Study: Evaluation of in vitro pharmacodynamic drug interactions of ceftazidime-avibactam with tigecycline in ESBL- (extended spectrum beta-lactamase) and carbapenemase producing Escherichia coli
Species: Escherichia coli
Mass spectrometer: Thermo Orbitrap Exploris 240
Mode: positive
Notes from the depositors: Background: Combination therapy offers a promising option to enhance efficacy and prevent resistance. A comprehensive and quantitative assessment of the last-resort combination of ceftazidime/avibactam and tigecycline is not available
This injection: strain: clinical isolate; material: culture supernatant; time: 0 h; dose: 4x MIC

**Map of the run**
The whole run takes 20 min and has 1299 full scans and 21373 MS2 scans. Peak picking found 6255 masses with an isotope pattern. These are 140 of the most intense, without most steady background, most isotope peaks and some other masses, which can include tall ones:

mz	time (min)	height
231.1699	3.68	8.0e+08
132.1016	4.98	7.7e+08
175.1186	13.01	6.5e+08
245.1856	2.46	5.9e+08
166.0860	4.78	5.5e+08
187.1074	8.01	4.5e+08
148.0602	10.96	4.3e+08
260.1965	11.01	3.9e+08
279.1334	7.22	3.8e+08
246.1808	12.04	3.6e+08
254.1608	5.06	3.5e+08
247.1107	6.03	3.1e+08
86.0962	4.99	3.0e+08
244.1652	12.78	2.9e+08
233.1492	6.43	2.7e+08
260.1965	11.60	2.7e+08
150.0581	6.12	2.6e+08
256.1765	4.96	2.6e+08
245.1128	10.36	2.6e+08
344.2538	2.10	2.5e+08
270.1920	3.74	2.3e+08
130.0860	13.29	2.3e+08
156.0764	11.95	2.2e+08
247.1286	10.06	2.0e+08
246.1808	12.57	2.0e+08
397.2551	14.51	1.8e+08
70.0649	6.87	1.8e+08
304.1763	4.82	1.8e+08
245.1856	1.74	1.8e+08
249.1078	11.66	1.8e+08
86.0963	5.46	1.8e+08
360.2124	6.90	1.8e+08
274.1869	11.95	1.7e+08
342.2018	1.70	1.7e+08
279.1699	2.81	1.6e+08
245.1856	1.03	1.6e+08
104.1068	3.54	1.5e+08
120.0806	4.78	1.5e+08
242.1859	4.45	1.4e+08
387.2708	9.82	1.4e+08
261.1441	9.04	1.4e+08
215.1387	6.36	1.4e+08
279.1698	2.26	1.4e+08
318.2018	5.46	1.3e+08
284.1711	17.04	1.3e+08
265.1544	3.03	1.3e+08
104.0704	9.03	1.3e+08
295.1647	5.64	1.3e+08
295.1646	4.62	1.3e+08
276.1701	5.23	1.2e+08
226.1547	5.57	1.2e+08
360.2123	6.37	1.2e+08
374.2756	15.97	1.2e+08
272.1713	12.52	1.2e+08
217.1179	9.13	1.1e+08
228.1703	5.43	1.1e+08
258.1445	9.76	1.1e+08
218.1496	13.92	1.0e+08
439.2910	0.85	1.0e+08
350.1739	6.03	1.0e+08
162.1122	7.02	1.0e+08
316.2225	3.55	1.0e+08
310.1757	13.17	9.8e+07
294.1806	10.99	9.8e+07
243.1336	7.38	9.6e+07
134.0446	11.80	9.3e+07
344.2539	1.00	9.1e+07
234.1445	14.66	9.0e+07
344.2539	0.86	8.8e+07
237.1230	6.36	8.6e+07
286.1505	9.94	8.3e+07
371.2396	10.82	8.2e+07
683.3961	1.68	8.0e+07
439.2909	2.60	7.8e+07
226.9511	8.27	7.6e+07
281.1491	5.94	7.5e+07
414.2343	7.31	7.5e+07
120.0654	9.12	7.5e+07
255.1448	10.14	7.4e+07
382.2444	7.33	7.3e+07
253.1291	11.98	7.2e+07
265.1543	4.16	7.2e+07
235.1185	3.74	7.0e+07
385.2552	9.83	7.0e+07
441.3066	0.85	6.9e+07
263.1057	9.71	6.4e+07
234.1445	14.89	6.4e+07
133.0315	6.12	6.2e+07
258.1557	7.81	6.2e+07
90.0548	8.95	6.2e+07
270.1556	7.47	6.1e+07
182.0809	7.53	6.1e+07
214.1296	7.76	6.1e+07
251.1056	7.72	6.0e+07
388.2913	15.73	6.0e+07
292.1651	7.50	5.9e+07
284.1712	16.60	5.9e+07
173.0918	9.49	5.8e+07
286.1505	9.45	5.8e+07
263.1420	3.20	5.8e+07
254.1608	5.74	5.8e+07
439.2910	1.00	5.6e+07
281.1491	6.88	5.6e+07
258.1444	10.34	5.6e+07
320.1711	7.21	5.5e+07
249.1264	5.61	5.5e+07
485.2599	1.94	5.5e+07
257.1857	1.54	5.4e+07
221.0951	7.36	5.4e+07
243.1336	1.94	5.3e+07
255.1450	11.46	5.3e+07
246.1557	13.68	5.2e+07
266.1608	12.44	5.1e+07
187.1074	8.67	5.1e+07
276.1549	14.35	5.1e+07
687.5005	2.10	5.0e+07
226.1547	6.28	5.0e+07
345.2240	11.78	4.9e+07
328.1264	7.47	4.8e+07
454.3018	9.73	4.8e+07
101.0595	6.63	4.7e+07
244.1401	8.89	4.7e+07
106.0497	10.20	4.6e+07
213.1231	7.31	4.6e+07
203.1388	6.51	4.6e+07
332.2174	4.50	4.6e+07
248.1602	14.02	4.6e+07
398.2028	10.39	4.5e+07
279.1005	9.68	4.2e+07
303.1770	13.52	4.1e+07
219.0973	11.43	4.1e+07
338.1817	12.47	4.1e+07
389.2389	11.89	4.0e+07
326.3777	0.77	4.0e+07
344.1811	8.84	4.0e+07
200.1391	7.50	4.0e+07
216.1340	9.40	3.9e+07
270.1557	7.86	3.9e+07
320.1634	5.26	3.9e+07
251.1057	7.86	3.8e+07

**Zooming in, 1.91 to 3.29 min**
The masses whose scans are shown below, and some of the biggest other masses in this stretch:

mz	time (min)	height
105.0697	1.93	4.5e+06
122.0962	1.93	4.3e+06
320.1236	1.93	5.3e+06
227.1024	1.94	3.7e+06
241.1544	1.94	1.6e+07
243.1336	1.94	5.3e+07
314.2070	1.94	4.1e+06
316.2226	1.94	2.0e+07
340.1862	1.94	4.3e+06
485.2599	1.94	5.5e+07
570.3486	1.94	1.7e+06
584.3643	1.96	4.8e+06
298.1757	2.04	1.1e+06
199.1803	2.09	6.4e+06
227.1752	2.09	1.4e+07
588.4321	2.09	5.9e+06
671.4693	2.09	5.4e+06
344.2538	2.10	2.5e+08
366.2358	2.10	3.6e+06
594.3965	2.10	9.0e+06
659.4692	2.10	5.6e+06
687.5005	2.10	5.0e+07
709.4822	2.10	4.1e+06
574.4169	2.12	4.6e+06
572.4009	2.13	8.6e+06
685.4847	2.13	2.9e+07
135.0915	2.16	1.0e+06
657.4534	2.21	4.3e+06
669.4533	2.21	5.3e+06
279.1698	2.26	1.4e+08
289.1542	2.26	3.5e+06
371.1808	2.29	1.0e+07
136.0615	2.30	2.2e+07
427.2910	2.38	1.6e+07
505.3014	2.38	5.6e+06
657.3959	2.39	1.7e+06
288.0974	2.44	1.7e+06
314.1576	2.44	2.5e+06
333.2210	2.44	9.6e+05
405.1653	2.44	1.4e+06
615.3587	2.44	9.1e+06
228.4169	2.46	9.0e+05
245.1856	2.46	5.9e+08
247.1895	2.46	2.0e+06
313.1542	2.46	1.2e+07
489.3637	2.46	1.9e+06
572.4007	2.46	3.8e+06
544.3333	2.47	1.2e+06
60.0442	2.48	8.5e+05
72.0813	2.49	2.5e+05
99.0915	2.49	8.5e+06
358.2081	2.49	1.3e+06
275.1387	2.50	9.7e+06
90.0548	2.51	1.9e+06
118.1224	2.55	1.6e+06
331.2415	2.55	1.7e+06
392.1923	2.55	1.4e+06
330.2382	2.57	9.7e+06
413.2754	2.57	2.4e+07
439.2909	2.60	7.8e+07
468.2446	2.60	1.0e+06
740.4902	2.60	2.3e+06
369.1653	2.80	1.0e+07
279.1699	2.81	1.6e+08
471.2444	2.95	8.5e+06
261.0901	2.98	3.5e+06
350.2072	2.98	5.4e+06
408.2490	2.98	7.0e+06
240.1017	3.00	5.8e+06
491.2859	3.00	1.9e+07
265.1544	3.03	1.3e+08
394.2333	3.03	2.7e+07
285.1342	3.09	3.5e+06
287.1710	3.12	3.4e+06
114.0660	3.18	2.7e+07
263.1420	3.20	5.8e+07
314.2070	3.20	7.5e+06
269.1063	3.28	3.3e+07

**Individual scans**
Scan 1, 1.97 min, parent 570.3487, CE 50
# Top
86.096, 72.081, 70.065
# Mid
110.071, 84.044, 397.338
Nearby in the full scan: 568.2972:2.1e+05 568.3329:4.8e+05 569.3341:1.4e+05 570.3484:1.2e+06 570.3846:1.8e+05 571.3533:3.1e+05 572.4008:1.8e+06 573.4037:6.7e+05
Ion formula probably C27H48N5O8+. (p = 0.54).
Peak assignments: 110.071: C5H8N3+; 86.096: C5H12N+; 84.044: C4H6NO+; 72.081: C4H10N+; 70.065: C4H8N+

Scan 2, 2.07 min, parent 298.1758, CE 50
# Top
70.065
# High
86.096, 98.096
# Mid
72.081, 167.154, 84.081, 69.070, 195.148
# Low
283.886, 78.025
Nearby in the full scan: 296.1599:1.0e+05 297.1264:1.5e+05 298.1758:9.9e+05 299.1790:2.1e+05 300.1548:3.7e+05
Ion C14H24N3O4+, likely [M+H]+ of C14H23N3O4; structure open. (p = 0.78).
Peak assignments: 195.148: C11H19N2O+ loss of C3H5NO3; 167.154: C10H19N2+ loss of C4H5NO4; 98.096: C6H12N+; 86.096: C5H12N+; 84.081: C5H10N+; 72.081: C4H10N+; 70.065: C4H8N+; 69.070: C5H9+

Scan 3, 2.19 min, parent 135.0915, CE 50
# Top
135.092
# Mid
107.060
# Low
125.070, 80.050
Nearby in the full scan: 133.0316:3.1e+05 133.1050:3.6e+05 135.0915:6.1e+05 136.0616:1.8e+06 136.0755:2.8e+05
Composition C8H11N2+; not identified further. (p = 1.00).
Peak assignments: 135.092: precursor; 107.060: C6H7N2+ loss of C2H4; 80.050: C5H6N+ loss of C3H5N

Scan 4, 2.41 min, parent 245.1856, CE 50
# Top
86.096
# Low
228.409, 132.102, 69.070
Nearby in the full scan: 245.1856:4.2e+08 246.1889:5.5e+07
Ion C12H25N2O3+, likely [M+H]+ of C12H24N2O3; structure open. (p = 1.00). Class: Carboxylic acids and derivatives.
Chance of each structure for C12H24N2O3 [M+H]+: Isoleucylisoleucine, CCC(C)C(N)C(=O)NC(C(=O)O)C(C)CC (0.06); Leucylleucine, CC(C)CC(N)C(=O)NC(CC(C)C)C(=O)O (0.05); H-Leu-Ile-OH, CCC(C)C(NC(=O)C(N)CC(C)C)C(=O)O (0.05); H-Ile-Leu-OH, CCC(C)C(N)C(=O)NC(CC(C)C)C(=O)O (0.04); other (0.80)
Peak assignments: 86.096: C5H12N+ loss of C7H13NO3

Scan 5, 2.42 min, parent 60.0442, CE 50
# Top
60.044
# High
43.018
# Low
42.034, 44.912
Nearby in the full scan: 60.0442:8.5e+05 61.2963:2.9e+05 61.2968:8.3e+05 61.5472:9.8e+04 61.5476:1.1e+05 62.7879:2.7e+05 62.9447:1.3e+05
Composition C2H6NO+; not identified further. Possibly formed in the source. (p = 1.00).
Peak assignments: 60.044: precursor; 43.018: C2H3O+ loss of NH3; 42.034: C2H4N+ loss of H2O

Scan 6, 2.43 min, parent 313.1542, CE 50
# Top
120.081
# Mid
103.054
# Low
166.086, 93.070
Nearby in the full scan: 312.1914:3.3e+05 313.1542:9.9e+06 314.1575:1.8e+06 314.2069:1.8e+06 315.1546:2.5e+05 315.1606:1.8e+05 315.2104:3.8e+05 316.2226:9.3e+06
Likely Phe-Phe, NC(Cc1ccccc1)C(=O)NC(Cc1ccccc1)C(=O)O or a close isomer (C18H20N2O3, [M+H]+). (p = 0.82). Class: Carboxylic acids and derivatives.
Peak assignments: 120.081: C8H10N+ loss of C10H11NO3; 103.054: C8H7+

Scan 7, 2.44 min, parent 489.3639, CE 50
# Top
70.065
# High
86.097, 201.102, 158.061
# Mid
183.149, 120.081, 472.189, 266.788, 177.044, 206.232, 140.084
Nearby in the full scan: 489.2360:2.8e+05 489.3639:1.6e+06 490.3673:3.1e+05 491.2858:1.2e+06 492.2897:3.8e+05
Appears at about the same time as scan 4, and together they fit one molecule, C12H24N2O3, as [M+H]+ there and [2M+H]+ here. [2M+H]+ of C12H24N2O3; a weak lead is H-Leu-Ile-OH, CCC(C)C(NC(=O)C(N)CC(C)C)C(=O)O or something close to it. This ion alone may not settle the call. (p = 0.51).
Peak assignments: 201.102: C12H13N2O+; 183.149: C10H19N2O+; 158.061: C10H8NO+; 120.081: C8H10N+; 86.097: C5H12N+; 70.065: C4H8N+

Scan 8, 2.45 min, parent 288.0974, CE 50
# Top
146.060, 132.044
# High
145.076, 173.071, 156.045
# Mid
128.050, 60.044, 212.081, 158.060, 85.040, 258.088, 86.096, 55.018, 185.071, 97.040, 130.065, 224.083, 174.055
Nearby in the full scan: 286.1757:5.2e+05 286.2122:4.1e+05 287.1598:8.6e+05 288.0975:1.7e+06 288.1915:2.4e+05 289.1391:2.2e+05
Ion C14H14N3O4+, likely [M+H]+ of C14H13N3O4; structure open. (p = 0.78).
Peak assignments: 258.088: C13H12N3O3+ loss of CH2O; 224.083: C13H10N3O+ loss of CH2O2 + H2O; 212.081: C12H10N3O+ loss of C2H4O3; 185.071: C11H9N2O+ loss of C3H5NO3; 174.055: C10H8NO2+ loss of C4H6N2O2; 173.071: C10H9N2O+ loss of C4H5NO3; 158.060: C10H8NO+ loss of C4H6N2O3; 156.045: C10H6NO+ loss of C4H8N2O3; 146.060: C9H8NO+ loss of C5H6N2O3; 145.076: C9H9N2+ loss of C5H5NO4; 132.044: C8H6NO+ loss of C6H8N2O3; 130.065: C9H8N+ loss of C5H6N2O4; 128.050: C9H6N+ loss of C5H8N2O4; 97.040: C4H5N2O+ loss of C10H9NO3; 85.040: C3H5N2O+; 60.044: C2H6NO+; 55.018: C3H3O+

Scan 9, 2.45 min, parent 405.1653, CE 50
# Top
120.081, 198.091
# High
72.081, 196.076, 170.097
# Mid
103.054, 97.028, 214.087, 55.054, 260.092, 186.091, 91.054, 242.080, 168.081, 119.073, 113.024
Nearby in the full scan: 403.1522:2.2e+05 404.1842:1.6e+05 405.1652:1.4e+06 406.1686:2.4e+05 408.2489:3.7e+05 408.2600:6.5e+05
Ion C20H25N2O7+, likely [M+H]+ of C20H24N2O7; structure open. (p = 0.75). Class: Carboxylic acids and derivatives.
Peak assignments: 260.092: C14H14NO4+ loss of C6H11NO3; 214.087: C13H12NO2+ loss of C7H13NO5; 198.091: C13H12NO+; 196.076: C13H10NO+; 186.091: C12H12NO+; 170.097: C12H12N+; 168.081: C12H10N+; 120.081: C8H10N+; 113.024: C5H5O3+; 103.054: C8H7+; 97.028: C5H5O2+; 91.054: C7H7+; 72.081: C4H10N+; 55.054: C4H7+

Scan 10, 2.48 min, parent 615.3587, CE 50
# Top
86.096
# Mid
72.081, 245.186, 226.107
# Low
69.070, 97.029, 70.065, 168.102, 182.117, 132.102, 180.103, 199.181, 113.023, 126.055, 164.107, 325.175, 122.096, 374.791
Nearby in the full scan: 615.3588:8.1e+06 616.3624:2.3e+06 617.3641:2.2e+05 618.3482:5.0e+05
Tentative formulas, best first: C29H51N4O10+, score 0.61. The first would be C29H50N4O10 as [M+H]+. Assuming C29H51N4O10+: fragments: 245.186 C12H25N2O3+, 226.107 C11H16NO4+, 86.096 C5H12N+, 72.081 C4H10N+, 69.070 C5H9+.

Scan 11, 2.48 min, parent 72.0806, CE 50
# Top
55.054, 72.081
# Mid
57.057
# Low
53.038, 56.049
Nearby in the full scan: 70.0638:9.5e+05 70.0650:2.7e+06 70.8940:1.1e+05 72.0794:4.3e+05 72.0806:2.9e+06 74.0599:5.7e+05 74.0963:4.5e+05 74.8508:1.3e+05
Appears at about the same time as scan 9, which has this ion among its fragments, so it may be a piece formed before the scan. Going by this scan only: Composition C4H10N+; not identified further. Possibly formed in the source. (p = 1.00).
Peak assignments: 72.081: precursor; 55.054: C4H7+ loss of NH3

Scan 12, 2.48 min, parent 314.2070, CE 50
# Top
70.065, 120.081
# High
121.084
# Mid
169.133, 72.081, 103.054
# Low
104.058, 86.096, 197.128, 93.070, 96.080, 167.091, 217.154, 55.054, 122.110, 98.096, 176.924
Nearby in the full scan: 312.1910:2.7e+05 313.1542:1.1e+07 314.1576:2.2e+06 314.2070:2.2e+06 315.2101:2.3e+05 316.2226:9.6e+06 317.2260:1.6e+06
[M+H]+ of C15H27N3O4; a weak lead is Pro-Val-Val, CC(C)C(NC(=O)C(NC(=O)C1CCCN1)C(C)C)C(=O)O or something close to it. (p = 0.64).
Peak assignments: 169.133: C9H17N2O+ loss of C6H11NO3; 120.081: C8H10N+ loss of C7H18N2O4; 103.054: C8H7+; 72.081: C4H10N+; 70.065: C4H8N+

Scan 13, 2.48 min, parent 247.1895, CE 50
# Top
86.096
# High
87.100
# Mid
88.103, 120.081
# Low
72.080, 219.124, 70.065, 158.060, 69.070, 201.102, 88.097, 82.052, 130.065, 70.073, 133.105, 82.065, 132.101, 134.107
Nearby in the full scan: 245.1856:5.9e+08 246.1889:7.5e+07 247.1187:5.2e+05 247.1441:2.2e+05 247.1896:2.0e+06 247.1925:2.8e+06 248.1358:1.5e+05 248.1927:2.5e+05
Small ions: 86.096 C5H12N+. The spectrum may be mixed.

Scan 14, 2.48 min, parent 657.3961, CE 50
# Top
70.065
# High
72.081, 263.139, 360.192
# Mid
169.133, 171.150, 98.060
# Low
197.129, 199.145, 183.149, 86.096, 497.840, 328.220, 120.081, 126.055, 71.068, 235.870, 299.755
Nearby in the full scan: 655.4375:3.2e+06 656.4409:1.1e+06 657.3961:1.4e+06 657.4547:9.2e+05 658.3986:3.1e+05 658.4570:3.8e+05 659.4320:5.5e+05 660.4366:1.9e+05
[M+H]+ of C34H52N6O7; a weak lead is CC(C)C(N)C(=O)NC(C(=O)NC(C(=O)N1CCCC1C(=O)N1CCCC1C(=O)NC(Cc1ccccc1)C(=O)O)C(C)C)C(C)C or something close to it. (p = 0.66). Class: Polypeptides.
Peak assignments: 360.192: C19H26N3O4+; 263.139: C14H19N2O3+; 199.145: C10H19N2O2+; 197.129: C10H17N2O2+; 171.150: C9H19N2O+; 169.133: C9H17N2O+; 98.060: C5H8NO+; 72.081: C4H10N+; 70.065: C4H8N+

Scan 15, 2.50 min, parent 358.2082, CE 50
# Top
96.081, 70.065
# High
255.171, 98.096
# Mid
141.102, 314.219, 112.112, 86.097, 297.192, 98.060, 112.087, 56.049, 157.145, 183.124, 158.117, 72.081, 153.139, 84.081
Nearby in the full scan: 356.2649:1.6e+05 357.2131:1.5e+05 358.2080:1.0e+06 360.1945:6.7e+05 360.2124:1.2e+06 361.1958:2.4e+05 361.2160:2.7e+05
Ion formula probably C15H28N5O5+. This spectrum alone may not be enough to confirm it. (p = 0.77).
Peak assignments: 314.219: C14H28N5O3+ loss of CO2; 297.192: C14H25N4O3+ loss of CH3NO2; 255.171: C13H23N2O3+ loss of C2H5N3O2; 183.124: C8H15N4O+ loss of C7H13NO4; 158.117: C8H16NO2+; 157.145: C7H17N4+; 153.139: C9H17N2+; 141.102: C7H13N2O+; 112.112: C7H14N+; 112.087: C5H10N3+; 98.096: C6H12N+; 98.060: C5H8NO+; 96.081: C6H10N+; 86.097: C5H12N+; 84.081: C5H10N+; 72.081: C4H10N+; 70.065: C4H8N+; 56.049: C3H6N+

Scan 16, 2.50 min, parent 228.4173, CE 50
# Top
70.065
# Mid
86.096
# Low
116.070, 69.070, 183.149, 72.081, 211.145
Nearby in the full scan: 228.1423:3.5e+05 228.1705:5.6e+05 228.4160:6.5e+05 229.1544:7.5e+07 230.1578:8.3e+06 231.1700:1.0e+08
No confident match or formula. The spectrum may be mixed.

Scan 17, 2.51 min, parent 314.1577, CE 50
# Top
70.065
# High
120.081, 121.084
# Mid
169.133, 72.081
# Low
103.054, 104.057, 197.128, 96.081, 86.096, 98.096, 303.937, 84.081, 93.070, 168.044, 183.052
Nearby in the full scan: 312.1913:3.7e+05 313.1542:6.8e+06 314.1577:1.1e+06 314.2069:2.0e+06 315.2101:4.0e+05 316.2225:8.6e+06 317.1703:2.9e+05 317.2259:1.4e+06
[M+H]+ of C18H20N2O3; a weak lead is Phe-Phe, NC(Cc1ccccc1)C(=O)NC(Cc1ccccc1)C(=O)O or something close to it. What was isolated is the M+1 isotope of that ion. (p = 0.57) The spectrum may be mixed.

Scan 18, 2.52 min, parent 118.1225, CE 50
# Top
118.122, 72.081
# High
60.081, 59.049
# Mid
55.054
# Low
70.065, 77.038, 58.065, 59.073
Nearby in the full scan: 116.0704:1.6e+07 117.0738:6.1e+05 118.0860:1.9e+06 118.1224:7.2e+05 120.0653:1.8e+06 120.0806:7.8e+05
Ion C6H16NO+, likely [M]+ of C6H16NO; structure open. (p = 0.84) The spectrum may be mixed.
Chance of each structure for C6H16NO [M]+: 2-methylcholine, CC(O)C[N+](C)(C)C (0.44); 3-hydroxypropyl(trimethyl)azanium, C[N+](C)(C)CCCO (0.26); other (0.30)
Peak assignments: 118.122: precursor; 72.081: C4H10N+ loss of C2H6O; 70.065: C4H8N+; 60.081: C3H10N+ loss of C3H6O; 59.049: C3H7O+ loss of C3H9N; 55.054: C4H7+

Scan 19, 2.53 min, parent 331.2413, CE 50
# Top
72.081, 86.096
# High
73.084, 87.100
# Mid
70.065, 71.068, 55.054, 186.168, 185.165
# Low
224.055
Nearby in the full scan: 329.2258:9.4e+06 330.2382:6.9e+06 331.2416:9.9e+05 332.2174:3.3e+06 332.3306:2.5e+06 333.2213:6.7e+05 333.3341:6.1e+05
Small ions: 86.096 C5H12N+, 72.081 C4H10N+, 70.065 C4H8N+, 55.054 C4H7+.

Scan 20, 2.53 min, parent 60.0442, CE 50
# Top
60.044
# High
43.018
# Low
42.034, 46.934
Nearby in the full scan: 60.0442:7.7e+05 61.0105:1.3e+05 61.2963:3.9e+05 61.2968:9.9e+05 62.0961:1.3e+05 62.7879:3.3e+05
Composition C2H6NO+; not identified further. (p = 1.00).
Peak assignments: 60.044: precursor; 43.018: C2H3O+ loss of NH3; 42.034: C2H4N+ loss of H2O

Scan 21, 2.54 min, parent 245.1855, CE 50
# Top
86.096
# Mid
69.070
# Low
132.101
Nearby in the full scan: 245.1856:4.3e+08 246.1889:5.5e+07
Comes out with scan 7, and the two masses fit one molecule, C12H24N2O3, as [2M+H]+ there and [M+H]+ here. The ion is then C12H25N2O3+.
Chance of each structure for C12H24N2O3 [M+H]+: Isoleucylisoleucine, CCC(C)C(N)C(=O)NC(C(=O)O)C(C)CC (0.06); Leucylleucine, CC(C)CC(N)C(=O)NC(CC(C)C)C(=O)O (0.05); H-Leu-Ile-OH, CCC(C)C(NC(=O)C(N)CC(C)C)C(=O)O (0.05); H-Ile-Leu-OH, CCC(C)C(N)C(=O)NC(CC(C)C)C(=O)O (0.04); other (0.80)
Peak assignments: 86.096: C5H12N+ loss of C7H13NO3; 69.070: C5H9+ loss of C7H16N2O3

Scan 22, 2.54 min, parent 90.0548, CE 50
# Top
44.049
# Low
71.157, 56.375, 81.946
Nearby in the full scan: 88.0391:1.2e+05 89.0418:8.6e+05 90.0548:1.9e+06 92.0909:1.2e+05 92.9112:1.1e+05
Ion C3H8NO2+, likely [M+H]+ of C3H7NO2; structure open. A better scan would help confirm this. (p = 0.78).
Chance of each structure for C3H7NO2 [M+H]+: Alanine, CC(N)C(=O)O (0.31); Ethyl carbamate, CCOC(N)=O (0.05); beta-Alanine, NCCC(=O)O (0.03); other (0.61)
Peak assignments: 44.049: C2H6N+ loss of CH2O2

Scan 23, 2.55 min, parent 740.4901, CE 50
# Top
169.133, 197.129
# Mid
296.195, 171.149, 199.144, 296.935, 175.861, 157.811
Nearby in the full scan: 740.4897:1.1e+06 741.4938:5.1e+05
Small ions: 171.149 C9H19N2O+, 169.133 C9H17N2O+.

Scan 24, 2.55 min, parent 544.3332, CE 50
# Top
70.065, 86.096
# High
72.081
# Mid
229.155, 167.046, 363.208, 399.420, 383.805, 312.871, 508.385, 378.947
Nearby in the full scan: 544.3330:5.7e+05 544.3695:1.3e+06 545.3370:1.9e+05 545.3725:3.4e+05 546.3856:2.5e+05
Small ions: 86.096 C5H12N+, 72.081 C4H10N+, 70.065 C4H8N+. The spectrum may be mixed.

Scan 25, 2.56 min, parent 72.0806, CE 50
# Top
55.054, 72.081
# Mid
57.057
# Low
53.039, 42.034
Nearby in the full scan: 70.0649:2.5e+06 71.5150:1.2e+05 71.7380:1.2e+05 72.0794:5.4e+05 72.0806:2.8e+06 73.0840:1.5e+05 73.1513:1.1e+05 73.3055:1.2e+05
Comes out with scan 9, which has this ion among its fragments, so it may be a piece broken off in the ion source. Going by this scan only: Composition C4H10N+; not identified further. Possibly formed in the source. (p = 1.00).
Peak assignments: 72.081: precursor; 55.054: C4H7+ loss of NH3

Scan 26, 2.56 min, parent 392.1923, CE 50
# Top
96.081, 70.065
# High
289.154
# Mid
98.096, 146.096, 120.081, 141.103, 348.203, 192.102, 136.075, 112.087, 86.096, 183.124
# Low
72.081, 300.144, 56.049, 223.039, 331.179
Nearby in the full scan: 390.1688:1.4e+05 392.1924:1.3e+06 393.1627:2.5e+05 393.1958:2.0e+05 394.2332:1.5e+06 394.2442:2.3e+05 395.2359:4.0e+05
Ion formula probably C18H26N5O5+. (p = 0.53).
Peak assignments: 348.203: C17H26N5O3+ loss of CO2; 300.144: C15H18N5O2+ loss of C3H8O3; 289.154: C16H21N2O3+ loss of C2H5N3O2; 192.102: C11H14NO2+; 183.124: C8H15N4O+; 146.096: C10H12N+; 141.103: C7H13N2O+; 136.075: C8H10NO+; 120.081: C8H10N+; 112.087: C5H10N3+; 98.096: C6H12N+; 96.081: C6H10N+; 86.096: C5H12N+; 72.081: C4H10N+; 70.065: C4H8N+; 56.049: C3H6N+

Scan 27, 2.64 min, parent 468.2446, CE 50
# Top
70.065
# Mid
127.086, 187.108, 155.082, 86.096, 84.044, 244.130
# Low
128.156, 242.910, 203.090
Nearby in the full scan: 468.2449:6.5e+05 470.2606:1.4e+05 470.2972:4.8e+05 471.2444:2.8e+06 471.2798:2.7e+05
Composition C21H34N5O7+; not identified further. (p = 0.99). Class: Polypeptides.
Peak assignments: 187.108: C8H15N2O3+; 155.082: C7H11N2O2+; 127.086: C6H11N2O+; 86.096: C5H12N+; 84.044: C4H6NO+; 70.065: C4H8N+

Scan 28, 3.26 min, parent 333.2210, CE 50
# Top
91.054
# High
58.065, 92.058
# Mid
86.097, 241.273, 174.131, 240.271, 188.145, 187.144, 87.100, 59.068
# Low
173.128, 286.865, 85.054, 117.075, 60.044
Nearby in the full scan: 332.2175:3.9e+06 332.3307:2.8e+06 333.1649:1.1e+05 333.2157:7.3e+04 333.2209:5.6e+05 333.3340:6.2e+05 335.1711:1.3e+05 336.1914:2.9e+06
Ion C15H30N3O5+, likely [M+H]+ of C15H29N3O5; structure open. What was isolated is the M+1 isotope of that ion. (p = 0.92) The spectrum may be mixed.

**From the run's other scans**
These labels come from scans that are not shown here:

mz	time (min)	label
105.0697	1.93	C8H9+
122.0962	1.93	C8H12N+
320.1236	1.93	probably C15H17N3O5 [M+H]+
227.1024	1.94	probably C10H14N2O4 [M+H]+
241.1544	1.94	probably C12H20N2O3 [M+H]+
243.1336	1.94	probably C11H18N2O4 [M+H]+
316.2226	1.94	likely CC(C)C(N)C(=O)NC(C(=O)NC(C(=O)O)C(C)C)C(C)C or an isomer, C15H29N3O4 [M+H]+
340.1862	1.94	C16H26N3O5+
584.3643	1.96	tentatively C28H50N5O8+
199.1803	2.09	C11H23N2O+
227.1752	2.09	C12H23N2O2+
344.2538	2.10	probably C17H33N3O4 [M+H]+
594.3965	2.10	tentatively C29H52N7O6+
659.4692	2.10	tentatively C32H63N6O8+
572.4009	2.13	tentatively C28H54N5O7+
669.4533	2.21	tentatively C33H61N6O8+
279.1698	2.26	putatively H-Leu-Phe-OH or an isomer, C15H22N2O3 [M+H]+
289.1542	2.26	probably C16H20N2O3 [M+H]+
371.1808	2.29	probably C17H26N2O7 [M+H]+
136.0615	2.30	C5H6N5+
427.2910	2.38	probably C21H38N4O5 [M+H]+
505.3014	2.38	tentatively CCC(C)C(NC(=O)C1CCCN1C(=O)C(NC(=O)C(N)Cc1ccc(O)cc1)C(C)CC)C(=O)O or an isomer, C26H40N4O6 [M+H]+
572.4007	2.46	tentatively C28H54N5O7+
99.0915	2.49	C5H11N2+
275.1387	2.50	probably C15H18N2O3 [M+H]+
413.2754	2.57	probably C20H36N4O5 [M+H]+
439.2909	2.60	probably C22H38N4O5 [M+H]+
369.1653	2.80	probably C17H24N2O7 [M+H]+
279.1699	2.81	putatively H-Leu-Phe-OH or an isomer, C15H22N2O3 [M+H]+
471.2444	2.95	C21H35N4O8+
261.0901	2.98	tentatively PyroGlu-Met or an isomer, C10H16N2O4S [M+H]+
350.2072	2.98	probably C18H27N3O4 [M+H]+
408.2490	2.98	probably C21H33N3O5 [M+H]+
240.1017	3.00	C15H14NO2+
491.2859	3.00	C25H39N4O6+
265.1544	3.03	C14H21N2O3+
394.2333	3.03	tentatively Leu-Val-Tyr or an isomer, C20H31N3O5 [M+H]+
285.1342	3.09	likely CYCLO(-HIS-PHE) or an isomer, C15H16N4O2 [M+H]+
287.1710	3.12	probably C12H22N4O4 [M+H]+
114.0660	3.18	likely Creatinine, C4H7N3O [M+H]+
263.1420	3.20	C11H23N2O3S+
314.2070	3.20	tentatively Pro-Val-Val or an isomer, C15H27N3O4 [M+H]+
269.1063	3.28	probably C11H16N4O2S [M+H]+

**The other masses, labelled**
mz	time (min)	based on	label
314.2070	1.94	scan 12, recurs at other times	tentatively Pro-Val-Val or an isomer, C15H27N3O4 [M+H]+ (perhaps background, or a peak's tail)
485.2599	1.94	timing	probably [2M+H]+ of the molecule that gives 243.1336 (C11H18N2O4)
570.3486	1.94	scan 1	tentatively C27H48N5O8+
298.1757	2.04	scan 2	probably C14H23N3O4 [M+H]+
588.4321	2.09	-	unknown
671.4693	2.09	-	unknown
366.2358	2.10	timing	probably [M+Na]+ of the molecule that gives 344.2538 (C17H33N3O4)
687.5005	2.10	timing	probably [2M+H]+ of the molecule that gives 344.2538 (C17H33N3O4)
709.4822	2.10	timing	probably [2M+Na]+ of the molecule that gives 344.2538 (C17H33N3O4)
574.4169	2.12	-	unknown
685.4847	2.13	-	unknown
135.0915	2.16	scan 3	C8H11N2+
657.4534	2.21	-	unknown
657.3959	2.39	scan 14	tentatively CC(C)C(N)C(=O)NC(C(=O)NC(C(=O)N1CCCC1C(=O)N1CCCC1C(=O)NC(Cc1ccccc1)C(=O)O)C(C)C)C(C)C or an isomer, C34H52N6O7 [M+H]+
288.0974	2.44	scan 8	probably C14H13N3O4 [M+H]+
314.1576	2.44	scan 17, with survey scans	probably an isotope peak of 313.1542
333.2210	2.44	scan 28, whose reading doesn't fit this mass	unknown
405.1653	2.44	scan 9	probably C20H24N2O7 [M+H]+
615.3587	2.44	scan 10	unknown
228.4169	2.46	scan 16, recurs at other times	unknown (perhaps background, or a peak's tail)
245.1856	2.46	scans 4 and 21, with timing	probably [M+H]+ of the molecule that gives 489.3637 (tentatively H-Leu-Ile-OH or an isomer)
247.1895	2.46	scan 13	unknown
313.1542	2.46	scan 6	likely Phe-Phe or an isomer, C18H20N2O3 [M+H]+
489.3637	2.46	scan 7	tentatively H-Leu-Ile-OH or an isomer, C12H24N2O3 [2M+H]+
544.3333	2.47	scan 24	unknown
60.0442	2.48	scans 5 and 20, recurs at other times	C2H6NO+ (perhaps background, or a peak's tail)
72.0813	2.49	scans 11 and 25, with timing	C4H10N+, probably an in-source fragment of the molecule that gives 405.1653 (C20H24N2O7)
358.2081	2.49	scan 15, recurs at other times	tentatively C15H28N5O5+ (perhaps background, or a peak's tail)
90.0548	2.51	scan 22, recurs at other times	probably C3H7NO2 [M+H]+ (perhaps background, or a peak's tail)
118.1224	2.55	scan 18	probably C6H16NO [M]+ (the spectrum may be mixed)
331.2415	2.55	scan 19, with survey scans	probably an isotope peak of 330.2382
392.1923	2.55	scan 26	tentatively C18H26N5O5+
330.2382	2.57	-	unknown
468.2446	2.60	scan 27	C21H34N5O7+
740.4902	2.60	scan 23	unknown

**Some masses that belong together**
- At 1.94 min, 2 masses probably come from one molecule, C11H18N2O4: 243.1336 [M+H]+ and 485.2599 [2M+H]+.
- At 2.10 min, 4 masses probably come from one molecule, C17H33N3O4: 344.2538 [M+H]+, 366.2358 [M+Na]+, 687.5005 [2M+H]+ and 709.4822 [2M+Na]+.
- At 2.44 min, 2 masses probably come from one molecule, C20H24N2O7: 405.1653 [M+H]+ and 72.0813 fragment.
- At 2.46 min, 2 masses probably come from one molecule, tentatively H-Leu-Ile-OH or an isomer (C12H24N2O3): 489.3637 [2M+H]+ and 245.1856 [M+H]+.